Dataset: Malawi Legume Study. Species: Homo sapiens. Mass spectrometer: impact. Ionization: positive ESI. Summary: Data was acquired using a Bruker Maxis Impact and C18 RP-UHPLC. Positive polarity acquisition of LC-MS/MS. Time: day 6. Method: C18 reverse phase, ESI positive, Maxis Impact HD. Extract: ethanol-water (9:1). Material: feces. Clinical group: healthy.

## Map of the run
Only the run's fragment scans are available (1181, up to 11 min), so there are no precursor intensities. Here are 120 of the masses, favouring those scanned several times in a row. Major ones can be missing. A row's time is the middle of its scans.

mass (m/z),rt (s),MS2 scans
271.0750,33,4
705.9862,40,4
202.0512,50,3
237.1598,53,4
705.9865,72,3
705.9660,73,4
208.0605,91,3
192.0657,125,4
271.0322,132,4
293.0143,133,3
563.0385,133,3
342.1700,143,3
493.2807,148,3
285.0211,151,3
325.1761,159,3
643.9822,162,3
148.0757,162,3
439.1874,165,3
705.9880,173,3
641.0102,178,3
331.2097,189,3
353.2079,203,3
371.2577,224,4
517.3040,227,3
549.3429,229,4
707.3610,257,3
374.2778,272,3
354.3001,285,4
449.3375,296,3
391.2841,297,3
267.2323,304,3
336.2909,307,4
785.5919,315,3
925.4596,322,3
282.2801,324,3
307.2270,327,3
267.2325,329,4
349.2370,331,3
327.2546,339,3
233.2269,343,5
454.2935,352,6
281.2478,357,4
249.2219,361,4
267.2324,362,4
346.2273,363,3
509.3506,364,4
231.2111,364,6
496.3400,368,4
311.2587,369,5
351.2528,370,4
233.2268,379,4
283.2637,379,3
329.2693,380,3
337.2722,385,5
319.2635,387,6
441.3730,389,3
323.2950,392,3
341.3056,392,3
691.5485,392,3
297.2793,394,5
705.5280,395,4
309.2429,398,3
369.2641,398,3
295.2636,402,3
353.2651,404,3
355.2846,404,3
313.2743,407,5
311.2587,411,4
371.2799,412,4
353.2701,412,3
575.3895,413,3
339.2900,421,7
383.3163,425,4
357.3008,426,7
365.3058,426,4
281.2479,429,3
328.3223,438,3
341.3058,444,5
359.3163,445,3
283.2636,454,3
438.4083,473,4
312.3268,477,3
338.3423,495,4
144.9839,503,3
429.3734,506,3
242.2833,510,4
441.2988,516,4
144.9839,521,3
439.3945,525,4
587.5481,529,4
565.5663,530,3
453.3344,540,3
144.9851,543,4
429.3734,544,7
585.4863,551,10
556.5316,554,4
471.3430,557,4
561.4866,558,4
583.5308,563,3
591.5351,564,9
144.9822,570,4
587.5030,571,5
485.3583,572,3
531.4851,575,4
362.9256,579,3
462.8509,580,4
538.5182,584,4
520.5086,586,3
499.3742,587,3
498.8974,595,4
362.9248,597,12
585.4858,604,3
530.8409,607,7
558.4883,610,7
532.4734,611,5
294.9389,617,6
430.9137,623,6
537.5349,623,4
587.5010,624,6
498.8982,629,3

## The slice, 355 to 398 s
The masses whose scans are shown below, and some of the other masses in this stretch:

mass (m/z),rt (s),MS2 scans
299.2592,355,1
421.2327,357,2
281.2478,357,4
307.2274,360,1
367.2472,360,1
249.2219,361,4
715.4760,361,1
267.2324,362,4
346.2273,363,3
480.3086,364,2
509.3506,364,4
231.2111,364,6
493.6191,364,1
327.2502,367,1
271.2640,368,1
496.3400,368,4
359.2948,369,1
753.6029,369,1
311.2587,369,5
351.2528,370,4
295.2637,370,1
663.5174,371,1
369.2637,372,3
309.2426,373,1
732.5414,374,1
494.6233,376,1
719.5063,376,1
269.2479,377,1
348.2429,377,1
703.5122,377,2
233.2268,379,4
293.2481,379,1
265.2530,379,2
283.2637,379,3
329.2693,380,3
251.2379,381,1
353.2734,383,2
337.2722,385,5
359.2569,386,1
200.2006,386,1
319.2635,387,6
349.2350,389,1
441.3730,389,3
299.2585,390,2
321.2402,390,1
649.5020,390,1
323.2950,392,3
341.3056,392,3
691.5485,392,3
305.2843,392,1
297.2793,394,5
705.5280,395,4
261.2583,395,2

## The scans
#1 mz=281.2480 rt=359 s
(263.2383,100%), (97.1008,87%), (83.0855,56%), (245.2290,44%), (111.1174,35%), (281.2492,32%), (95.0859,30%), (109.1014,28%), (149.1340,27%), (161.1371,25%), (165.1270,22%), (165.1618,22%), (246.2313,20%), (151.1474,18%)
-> Likely formula C18H32O2 ([M+H]+, ion C18H33O2+). Estimated probability 0.81. Class: Fatty Acyls.
Fragment ions:
281.2492 = C18H33O2+ precursor
263.2383 = C18H31O+ (loss of H2O)
165.1270 = C11H17O+
151.1474 = C11H19+
111.1174 = C8H15+
109.1014 = C8H13+
97.1008 = C7H13+
95.0859 = C7H11+
83.0855 = C6H11+

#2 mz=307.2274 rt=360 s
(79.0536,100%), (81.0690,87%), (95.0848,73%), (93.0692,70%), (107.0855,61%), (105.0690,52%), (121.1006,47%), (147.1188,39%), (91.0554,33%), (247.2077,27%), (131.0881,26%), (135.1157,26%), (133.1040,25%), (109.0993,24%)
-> Ion formula C19H31O3+; adduct and structure open. Estimated probability 1.00.
Fragment ions:
135.1157 = C10H15+
121.1006 = C9H13+
107.0855 = C8H11+
105.0690 = C8H9+
95.0848 = C7H11+
93.0692 = C7H9+
81.0690 = C6H9+
79.0536 = C6H7+

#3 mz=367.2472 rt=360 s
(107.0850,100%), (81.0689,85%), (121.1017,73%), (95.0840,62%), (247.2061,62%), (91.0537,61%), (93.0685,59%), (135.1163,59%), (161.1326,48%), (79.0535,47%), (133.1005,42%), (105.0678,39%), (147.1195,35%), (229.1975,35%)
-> Ion formula C21H35O5+; adduct and structure open. Estimated probability 0.97.
Fragment ions:
247.2061 = C17H27O+
161.1326 = C12H17+
135.1163 = C10H15+
133.1005 = C10H13+
121.1017 = C9H13+
107.0850 = C8H11+
93.0685 = C7H9+
91.0537 = C7H7+
81.0689 = C6H9+
79.0535 = C6H7+

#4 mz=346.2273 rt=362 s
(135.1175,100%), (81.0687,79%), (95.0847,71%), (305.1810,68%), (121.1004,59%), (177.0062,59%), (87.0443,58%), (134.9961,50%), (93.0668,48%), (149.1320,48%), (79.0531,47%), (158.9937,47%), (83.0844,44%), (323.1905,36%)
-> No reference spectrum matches. No confident formula. Small ions: 149.1320 C11H17+, 135.1175 C10H15+, 87.0443 C4H7O2+, 83.0844 C6H11+.

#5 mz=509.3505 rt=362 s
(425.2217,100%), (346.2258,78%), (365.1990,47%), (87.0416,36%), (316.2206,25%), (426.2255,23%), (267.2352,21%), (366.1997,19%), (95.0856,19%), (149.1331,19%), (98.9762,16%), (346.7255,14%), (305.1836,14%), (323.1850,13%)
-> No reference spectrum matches. No confident formula. Small ions: 149.1331 C11H17+, 95.0856 C7H11+.

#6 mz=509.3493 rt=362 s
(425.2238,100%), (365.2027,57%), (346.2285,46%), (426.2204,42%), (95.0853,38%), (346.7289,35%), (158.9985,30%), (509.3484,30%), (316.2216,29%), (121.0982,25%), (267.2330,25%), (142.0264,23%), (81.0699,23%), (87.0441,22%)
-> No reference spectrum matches. No confident formula. Small ions: 95.0853 C7H11+, 87.0441 C4H7O2+, 81.0699 C6H9+.

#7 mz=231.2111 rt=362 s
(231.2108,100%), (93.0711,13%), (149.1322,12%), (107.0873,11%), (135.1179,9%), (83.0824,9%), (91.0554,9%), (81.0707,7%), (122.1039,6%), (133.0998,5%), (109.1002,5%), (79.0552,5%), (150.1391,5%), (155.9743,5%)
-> Best ion formula, uncertain: C17H27+.

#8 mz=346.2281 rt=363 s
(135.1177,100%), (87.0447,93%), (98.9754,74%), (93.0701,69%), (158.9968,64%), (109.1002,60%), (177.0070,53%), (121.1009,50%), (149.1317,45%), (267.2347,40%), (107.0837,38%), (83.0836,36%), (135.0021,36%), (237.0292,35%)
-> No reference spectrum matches. No confident formula. Small ions: 135.1177 C10H15+, 121.1009 C9H13+, 93.0701 C7H9+, 87.0447 C4H7O2+.

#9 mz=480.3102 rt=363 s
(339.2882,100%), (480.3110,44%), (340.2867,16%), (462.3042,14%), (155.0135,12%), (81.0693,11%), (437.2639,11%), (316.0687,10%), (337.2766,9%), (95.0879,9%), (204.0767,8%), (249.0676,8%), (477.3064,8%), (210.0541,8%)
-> Probably LPE 18:1, C23H46NO7P, as [M+H]+. Estimated probability 0.74.
Fragment ions:
480.3110 = C23H47NO7P+ precursor
437.2639 = C21H42O7P+ (loss of C2H5N)
340.2867 = C20H38NO3+
339.2882 = C21H39O3+
204.0767 = C8H15NO3P+
81.0693 = C6H9+

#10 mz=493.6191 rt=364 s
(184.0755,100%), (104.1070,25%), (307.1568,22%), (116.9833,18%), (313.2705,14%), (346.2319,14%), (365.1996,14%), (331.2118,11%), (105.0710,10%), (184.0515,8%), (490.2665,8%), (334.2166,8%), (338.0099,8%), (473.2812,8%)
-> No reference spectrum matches. No confident formula. Small ions: 105.0710 C8H9+, 104.1070 C5H14NO+. Commonly read as 104.1070 (choline), though other structures fit.

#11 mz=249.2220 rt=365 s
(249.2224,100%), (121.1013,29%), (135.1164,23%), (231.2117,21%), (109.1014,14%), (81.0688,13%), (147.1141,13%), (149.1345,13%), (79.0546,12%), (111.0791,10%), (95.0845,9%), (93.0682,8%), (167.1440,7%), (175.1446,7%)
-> Ion formula C17H29O+; adduct and structure open. Estimated probability 0.97.
Fragment ions:
249.2224 = C17H29O+ precursor
231.2117 = C17H27+ (loss of H2O)
167.1440 = C11H19O+ (loss of C6H10)
135.1164 = C10H15+
121.1013 = C9H13+
111.0791 = C7H11O+
109.1014 = C8H13+
95.0845 = C7H11+
81.0688 = C6H9+
79.0546 = C6H7+

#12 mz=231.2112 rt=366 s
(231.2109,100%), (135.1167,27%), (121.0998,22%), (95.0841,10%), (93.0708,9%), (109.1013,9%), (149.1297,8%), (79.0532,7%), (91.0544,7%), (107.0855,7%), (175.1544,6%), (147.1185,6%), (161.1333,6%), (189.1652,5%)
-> Ion formula C17H27+; adduct and structure open. Estimated probability 1.00.
Fragment ions:
231.2109 = C17H27+ precursor
161.1333 = C12H17+ (loss of C5H10)
135.1167 = C10H15+ (loss of C7H12)
121.0998 = C9H13+
109.1013 = C8H13+
107.0855 = C8H11+
95.0841 = C7H11+
93.0708 = C7H9+
91.0544 = C7H7+
79.0532 = C6H7+

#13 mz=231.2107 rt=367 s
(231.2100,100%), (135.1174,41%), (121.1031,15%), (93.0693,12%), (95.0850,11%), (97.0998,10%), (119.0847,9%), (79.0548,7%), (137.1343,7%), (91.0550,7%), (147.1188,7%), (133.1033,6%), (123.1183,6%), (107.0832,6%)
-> Ion formula C17H27+; adduct and structure open. A better scan would help confirm this. Estimated probability 0.98.
Fragment ions:
231.2100 = C17H27+ precursor
135.1174 = C10H15+ (loss of C7H12)
119.0847 = C9H11+
97.0998 = C7H13+
95.0850 = C7H11+
93.0693 = C7H9+
91.0550 = C7H7+
79.0548 = C6H7+

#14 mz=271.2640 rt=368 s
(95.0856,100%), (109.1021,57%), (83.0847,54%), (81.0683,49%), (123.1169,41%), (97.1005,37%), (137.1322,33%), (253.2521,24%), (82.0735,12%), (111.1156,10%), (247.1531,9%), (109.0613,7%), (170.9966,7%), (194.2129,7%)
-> Ion formula C17H35O2+; adduct and structure open. Estimated probability 1.00.
Fragment ions:
253.2521 = C17H33O+ (loss of H2O)
137.1322 = C10H17+
123.1169 = C9H15+
111.1156 = C8H15+
109.1021 = C8H13+
97.1005 = C7H13+
95.0856 = C7H11+
83.0847 = C6H11+

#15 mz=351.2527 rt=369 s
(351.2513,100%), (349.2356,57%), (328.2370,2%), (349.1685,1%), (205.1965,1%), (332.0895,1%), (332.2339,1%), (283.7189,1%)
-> Best ion formula, uncertain: C21H35O4+. A better scan would help confirm this.

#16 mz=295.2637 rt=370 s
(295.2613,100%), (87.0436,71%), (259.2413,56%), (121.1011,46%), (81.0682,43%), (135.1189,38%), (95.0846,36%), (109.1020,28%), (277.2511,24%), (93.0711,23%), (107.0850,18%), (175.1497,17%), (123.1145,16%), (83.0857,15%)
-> Ion formula C19H35O2+; adduct and structure open. Estimated probability 1.00.
Fragment ions:
295.2613 = C19H35O2+ precursor
277.2511 = C19H33O+ (loss of H2O)
259.2413 = C19H31+ (loss of 2 H2O)
121.1011 = C9H13+
109.1020 = C8H13+
107.0850 = C8H11+
95.0846 = C7H11+
87.0436 = C4H7O2+
83.0857 = C6H11+

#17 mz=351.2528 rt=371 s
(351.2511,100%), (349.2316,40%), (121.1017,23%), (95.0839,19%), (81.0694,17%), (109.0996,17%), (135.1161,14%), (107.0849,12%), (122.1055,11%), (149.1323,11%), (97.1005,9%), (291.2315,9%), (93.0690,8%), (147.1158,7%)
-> Best ion formula, uncertain: C21H35O4+.

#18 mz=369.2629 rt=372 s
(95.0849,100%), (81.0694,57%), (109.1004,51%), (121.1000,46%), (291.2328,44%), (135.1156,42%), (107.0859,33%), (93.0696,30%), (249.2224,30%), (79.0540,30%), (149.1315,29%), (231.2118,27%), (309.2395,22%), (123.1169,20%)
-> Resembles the [M+H-H2O]+ spectrum of Avocadene 1-acetate (C=CCCCCCCCCCCCC(O)CC(O)COC(C)=O, m/z 311.2581); the precursor differs by +C2H2O2. (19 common, 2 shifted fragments) That gives C21H37O5+. The link is tentative.
Fragment ions:
309.2395 = C19H33O3+ (loss of C2H4O2)
291.2328 = C19H31O2+ (loss of C2H6O3)
149.1315 = C11H17+
135.1156 = C10H15+
123.1169 = C9H15+
121.1000 = C9H13+
109.1004 = C8H13+
107.0859 = C8H11+
95.0849 = C7H11+
93.0696 = C7H9+
81.0694 = C6H9+
79.0540 = C6H7+

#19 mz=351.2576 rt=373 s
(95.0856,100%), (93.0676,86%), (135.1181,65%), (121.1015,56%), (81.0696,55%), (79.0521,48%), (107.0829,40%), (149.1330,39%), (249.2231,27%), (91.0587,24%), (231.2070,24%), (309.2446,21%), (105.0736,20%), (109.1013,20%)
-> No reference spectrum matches. No confident formula. Precursor loses C2H2O to 309.2446. Small ions: 149.1330 C11H17+, 121.1015 C9H13+, 109.1013 C8H13+, 95.0856 C7H11+, 81.0696 C6H9+.

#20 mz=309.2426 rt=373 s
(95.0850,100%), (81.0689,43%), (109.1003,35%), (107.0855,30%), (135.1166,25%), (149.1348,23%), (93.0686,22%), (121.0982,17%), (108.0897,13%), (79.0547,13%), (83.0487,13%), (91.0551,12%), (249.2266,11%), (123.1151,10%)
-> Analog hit: Avocadene 2-acetate | C=CCCCCCCCCCCCC(O)CC(CO)OC(C)=O | [M+H-H2O]+ | delta -2.0157 | -H2. 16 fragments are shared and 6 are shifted. Ion formula C19H33O3+. The formula is firmer than the structure.
Fragment ions:
135.1166 = C10H15+
109.1003 = C8H13+
107.0855 = C8H11+
95.0850 = C7H11+
93.0686 = C7H9+
91.0551 = C7H7+
83.0487 = C5H7O+
81.0689 = C6H9+
79.0547 = C6H7+

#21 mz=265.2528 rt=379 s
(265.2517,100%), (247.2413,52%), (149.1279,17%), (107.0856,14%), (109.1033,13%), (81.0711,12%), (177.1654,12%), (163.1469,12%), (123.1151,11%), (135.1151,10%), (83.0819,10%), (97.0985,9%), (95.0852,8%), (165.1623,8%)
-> Ion formula C18H33O+; adduct and structure open.

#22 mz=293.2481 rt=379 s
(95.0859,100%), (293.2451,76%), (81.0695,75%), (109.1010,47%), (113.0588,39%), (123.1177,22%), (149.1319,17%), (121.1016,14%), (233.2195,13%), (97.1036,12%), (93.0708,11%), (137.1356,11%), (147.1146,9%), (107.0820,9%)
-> Ion formula C19H33O2+; adduct and structure open. Estimated probability 1.00.
Fragment ions:
293.2451 = C19H33O2+ precursor
149.1319 = C11H17+
123.1177 = C9H15+
121.1016 = C9H13+
113.0588 = C6H9O2+
109.1010 = C8H13+
95.0859 = C7H11+
93.0708 = C7H9+
81.0695 = C6H9+

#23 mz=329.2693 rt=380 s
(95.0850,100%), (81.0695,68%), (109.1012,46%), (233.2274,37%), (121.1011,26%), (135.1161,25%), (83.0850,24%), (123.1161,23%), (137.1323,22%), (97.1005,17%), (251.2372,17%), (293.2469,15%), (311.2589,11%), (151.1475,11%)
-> Tentatively Avocadene 1-acetate, C=CCCCCCCCCCCCC(O)CC(O)COC(C)=O or a related isomer (C19H36O4, [M+H]+). Estimated probability 0.67. Class: Fatty Acyls.
Fragment ions:
311.2589 = C19H35O3+ (loss of H2O)
293.2469 = C19H33O2+ (loss of 2 H2O)
251.2372 = C17H31O+ (loss of C2H6O3)
233.2274 = C17H29+
151.1475 = C11H19+
137.1323 = C10H17+
135.1161 = C10H15+
123.1161 = C9H15+
121.1011 = C9H13+
109.1012 = C8H13+
97.1005 = C7H13+
95.0850 = C7H11+
83.0850 = C6H11+
81.0695 = C6H9+

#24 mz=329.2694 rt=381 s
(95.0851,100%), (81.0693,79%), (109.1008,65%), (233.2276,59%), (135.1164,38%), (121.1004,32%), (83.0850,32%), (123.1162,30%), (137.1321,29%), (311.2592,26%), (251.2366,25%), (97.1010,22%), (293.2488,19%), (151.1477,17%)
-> Tentatively Avocadene 1-acetate, C=CCCCCCCCCCCCC(O)CC(O)COC(C)=O or a related isomer (C19H36O4, [M+H]+). Estimated probability 0.67. Class: Fatty Acyls.
Fragment ions:
311.2592 = C19H35O3+ (loss of H2O)
293.2488 = C19H33O2+ (loss of 2 H2O)
251.2366 = C17H31O+ (loss of C2H6O3)
233.2276 = C17H29+
151.1477 = C11H19+
137.1321 = C10H17+
135.1164 = C10H15+
123.1162 = C9H15+
121.1004 = C9H13+
109.1008 = C8H13+
97.1010 = C7H13+
95.0851 = C7H11+
83.0850 = C6H11+
81.0693 = C6H9+

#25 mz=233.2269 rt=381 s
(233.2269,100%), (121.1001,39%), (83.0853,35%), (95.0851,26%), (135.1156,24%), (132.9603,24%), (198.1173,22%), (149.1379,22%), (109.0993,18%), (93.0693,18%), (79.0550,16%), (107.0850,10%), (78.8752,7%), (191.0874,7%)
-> Ion formula C17H29+; adduct and structure open.

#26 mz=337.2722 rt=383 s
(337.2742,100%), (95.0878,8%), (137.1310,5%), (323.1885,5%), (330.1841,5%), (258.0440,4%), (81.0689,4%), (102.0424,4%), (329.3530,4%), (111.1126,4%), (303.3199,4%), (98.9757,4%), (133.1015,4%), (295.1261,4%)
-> Best ion formula, uncertain: C21H37O3+. A better scan would help confirm this.

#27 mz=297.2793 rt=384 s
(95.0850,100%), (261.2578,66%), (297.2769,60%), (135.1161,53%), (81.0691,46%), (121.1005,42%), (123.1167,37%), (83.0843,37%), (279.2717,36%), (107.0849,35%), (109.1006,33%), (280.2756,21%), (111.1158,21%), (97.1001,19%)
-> Likely formula C19H36O2 ([M+H]+, ion C19H37O2+). Estimated probability 0.91.
Fragment ions:
297.2769 = C19H37O2+ precursor
261.2578 = C19H33+ (loss of 2 H2O)
135.1161 = C10H15+
123.1167 = C9H15+
121.1005 = C9H13+
111.1158 = C8H15+
109.1006 = C8H13+
107.0849 = C8H11+
97.1001 = C7H13+
95.0850 = C7H11+
83.0843 = C6H11+
81.0691 = C6H9+

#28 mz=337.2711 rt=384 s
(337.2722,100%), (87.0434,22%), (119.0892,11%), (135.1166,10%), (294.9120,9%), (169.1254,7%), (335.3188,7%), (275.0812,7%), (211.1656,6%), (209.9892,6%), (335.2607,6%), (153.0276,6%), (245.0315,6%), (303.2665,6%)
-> Best ion formula, uncertain: C21H37O3+. A better scan would help confirm this.

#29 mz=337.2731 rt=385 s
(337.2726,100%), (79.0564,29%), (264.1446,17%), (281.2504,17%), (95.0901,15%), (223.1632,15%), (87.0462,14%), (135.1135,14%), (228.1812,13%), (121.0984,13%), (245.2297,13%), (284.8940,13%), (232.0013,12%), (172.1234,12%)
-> Best ion formula, uncertain: C21H37O3+.

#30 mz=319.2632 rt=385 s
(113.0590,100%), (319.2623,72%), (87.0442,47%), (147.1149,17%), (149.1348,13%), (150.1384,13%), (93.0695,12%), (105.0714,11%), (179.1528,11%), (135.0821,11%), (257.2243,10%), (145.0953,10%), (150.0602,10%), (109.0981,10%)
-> Tentatively the lipid FA 19:1 (C19H36O2, [M+Na]+). Another ion of the same compound would help confirm this. Estimated probability 0.50.
Fragment ions:
319.2623 = C19H36NaO2+ precursor
113.0590 = C6H9O2+
93.0695 = C7H9+
87.0442 = C4H7O2+

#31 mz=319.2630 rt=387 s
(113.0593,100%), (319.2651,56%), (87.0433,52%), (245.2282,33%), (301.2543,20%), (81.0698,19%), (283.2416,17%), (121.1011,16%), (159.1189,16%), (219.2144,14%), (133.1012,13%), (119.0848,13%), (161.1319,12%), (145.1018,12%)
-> Ion formula C21H35O2+; adduct and structure open. Estimated probability 1.00.
Fragment ions:
319.2651 = C21H35O2+ precursor
301.2543 = C21H33O+ (loss of H2O)
283.2416 = C21H31+ (loss of 2 H2O)
161.1319 = C12H17+
145.1018 = C11H13+
133.1012 = C10H13+
121.1011 = C9H13+
119.0848 = C9H11+
113.0593 = C6H9O2+
87.0433 = C4H7O2+
81.0698 = C6H9+

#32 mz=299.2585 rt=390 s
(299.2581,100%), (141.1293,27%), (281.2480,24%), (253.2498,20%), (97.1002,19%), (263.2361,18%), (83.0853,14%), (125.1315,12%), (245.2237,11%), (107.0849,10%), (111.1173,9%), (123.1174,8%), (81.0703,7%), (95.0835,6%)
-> Likely formula C18H34O3 ([M+H]+, ion C18H35O3+). Estimated probability 0.86.
Structure candidates for C18H34O3 [M+H]+, most likely first:
10-Oxooctadecanoic acid, CCCCCCCCC(=O)CCCCCCCCC(=O)O, p=26%
FA 18:1+1O, CCCCCCCCC1OC1CCCCCCCC(=O)O, p=5%
none of these, p=69%
Fragment ions:
299.2581 = C18H35O3+ precursor
281.2480 = C18H33O2+ (loss of H2O)
263.2361 = C18H31O+ (loss of 2 H2O)
125.1315 = C9H17+
123.1174 = C9H15+
111.1173 = C8H15+
107.0849 = C8H11+
97.1002 = C7H13+
83.0853 = C6H11+
81.0703 = C6H9+

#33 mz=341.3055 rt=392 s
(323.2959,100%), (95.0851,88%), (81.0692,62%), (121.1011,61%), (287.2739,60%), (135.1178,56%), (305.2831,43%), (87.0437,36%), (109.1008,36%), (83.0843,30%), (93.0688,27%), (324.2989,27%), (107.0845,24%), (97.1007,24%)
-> Likely formula C21H40O3 ([M+H]+, ion C21H41O3+). Estimated probability 0.98.
Structure candidates for C21H40O3 [M+H]+, most likely first:
henicosa-12,15-diene-1,2,4-triol, CCCCCC=CCC=CCCCCCCCC(O)CC(O)CO, p=27%
henicosa-12,15-diene-1,2,3-triol, CCCCCC=CCC=CCCCCCCCCC(O)C(O)CO, p=5%
none of these, p=68%
Fragment ions:
323.2959 = C21H39O2+ (loss of H2O)
305.2831 = C21H37O+ (loss of 2 H2O)
287.2739 = C21H35+ (loss of 3 H2O)
135.1178 = C10H15+
121.1011 = C9H13+
109.1008 = C8H13+
107.0845 = C8H11+
97.1007 = C7H13+
95.0851 = C7H11+
93.0688 = C7H9+
87.0437 = C4H7O2+
83.0843 = C6H11+
81.0692 = C6H9+

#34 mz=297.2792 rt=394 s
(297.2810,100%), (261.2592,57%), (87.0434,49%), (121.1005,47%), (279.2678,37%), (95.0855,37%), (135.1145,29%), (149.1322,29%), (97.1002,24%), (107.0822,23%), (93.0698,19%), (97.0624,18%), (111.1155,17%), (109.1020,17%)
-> Likely formula C19H36O2 ([M+H]+, ion C19H37O2+). Estimated probability 0.79.
Fragment ions:
297.2810 = C19H37O2+ precursor
279.2678 = C19H35O+ (loss of H2O)
261.2592 = C19H33+ (loss of 2 H2O)
149.1322 = C11H17+
121.1005 = C9H13+
111.1155 = C8H15+
109.1020 = C8H13+
97.1002 = C7H13+
95.0855 = C7H11+
93.0698 = C7H9+
87.0434 = C4H7O2+

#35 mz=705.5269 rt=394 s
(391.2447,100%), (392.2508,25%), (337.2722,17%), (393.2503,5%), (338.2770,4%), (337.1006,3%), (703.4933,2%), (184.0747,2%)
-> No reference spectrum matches. Formula candidates: C37H73N2O10+, score 0.09.

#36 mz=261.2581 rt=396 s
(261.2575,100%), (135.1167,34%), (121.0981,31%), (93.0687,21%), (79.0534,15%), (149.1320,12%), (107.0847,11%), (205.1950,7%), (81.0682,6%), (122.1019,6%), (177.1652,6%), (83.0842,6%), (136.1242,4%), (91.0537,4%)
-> Comes out with scan 27, and the two masses fit one molecule, C19H36O2, as [M+H]+ there and [M+H-2H2O]+ here. That would make the ion C19H33+.
Fragment ions:
261.2575 = C19H33+ precursor
205.1950 = C15H25+ (loss of C4H8)
149.1320 = C11H17+
135.1167 = C10H15+
107.0847 = C8H11+
93.0687 = C7H9+
91.0537 = C7H7+
83.0842 = C6H11+
79.0534 = C6H7+

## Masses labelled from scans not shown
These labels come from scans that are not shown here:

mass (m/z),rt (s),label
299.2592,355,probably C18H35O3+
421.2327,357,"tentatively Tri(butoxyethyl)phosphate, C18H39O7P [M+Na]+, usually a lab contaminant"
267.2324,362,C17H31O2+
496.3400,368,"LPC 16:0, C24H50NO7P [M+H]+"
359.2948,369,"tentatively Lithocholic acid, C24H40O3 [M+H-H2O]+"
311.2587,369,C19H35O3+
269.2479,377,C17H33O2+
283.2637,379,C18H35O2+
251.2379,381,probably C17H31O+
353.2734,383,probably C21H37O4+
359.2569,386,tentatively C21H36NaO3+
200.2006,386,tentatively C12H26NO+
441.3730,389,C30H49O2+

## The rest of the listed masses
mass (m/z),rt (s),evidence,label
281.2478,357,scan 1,probably C18H32O2 [M+H]+
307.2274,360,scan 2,C19H31O3+
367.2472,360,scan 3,C21H35O5+
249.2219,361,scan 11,C17H29O+
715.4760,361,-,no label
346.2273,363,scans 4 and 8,no label
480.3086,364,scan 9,"likely LPE 18:1, C23H46NO7P [M+H]+"
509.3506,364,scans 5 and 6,no label
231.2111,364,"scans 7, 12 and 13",tentatively C17H27+
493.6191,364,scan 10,no label
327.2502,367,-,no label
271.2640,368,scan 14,C17H35O2+
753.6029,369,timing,probably [2M+H]+ of the molecule that gives 359.2948 (tentatively Lithocholic acid)
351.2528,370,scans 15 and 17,tentatively C21H35O4+
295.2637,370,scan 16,C19H35O2+
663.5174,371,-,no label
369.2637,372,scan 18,C21H37O5+
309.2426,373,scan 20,C19H33O3+
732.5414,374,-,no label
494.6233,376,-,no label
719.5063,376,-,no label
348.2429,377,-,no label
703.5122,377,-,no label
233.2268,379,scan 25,probably C17H29+
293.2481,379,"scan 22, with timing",probably [M+H-2H2O]+ of the molecule that gives 329.2693 (tentatively Avocadene 1-acetate or an isomer)
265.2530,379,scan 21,probably C18H33O+
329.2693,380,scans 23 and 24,"tentatively Avocadene 1-acetate or an isomer, C19H36O4 [M+H]+"
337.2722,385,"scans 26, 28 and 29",tentatively C21H37O3+
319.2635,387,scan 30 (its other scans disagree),"tentatively FA 19:1, C19H36O2 [M+Na]+"
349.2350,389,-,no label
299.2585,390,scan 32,probably C18H34O3 [M+H]+
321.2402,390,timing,probably [M+Na]+ of the molecule that gives 299.2585 (C18H34O3)
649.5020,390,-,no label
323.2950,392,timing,probably [M+H-H2O]+ of the molecule that gives 341.3056 (C21H40O3)
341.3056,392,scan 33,probably C21H40O3 [M+H]+
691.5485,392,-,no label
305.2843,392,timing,probably [M+H-2H2O]+ of the molecule that gives 341.3056 (C21H40O3)
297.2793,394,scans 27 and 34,probably C19H36O2 [M+H]+
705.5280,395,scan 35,no label
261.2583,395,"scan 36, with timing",probably [M+H-2H2O]+ of the molecule that gives 297.2793 (C19H36O2)

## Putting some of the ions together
- At 369 s, 2 masses probably come from one molecule, tentatively Lithocholic acid (C24H40O3): 359.2948 [M+H-H2O]+ and 753.6029 [2M+H]+.
- At 380 s, 2 masses probably come from one molecule, tentatively Avocadene 1-acetate or an isomer (C19H36O4): 329.2693 [M+H]+ and 293.2481 [M+H-2H2O]+.
- At 390 s, 2 masses probably come from one molecule, C18H34O3: 299.2585 [M+H]+ and 321.2402 [M+Na]+.
- At 392 s, 3 masses probably come from one molecule, C21H40O3: 341.3056 [M+H]+, 323.2950 [M+H-H2O]+ and 305.2843 [M+H-2H2O]+.
- At 394 s, 2 masses probably come from one molecule, C19H36O2: 297.2793 [M+H]+ and 261.2583 [M+H-2H2O]+.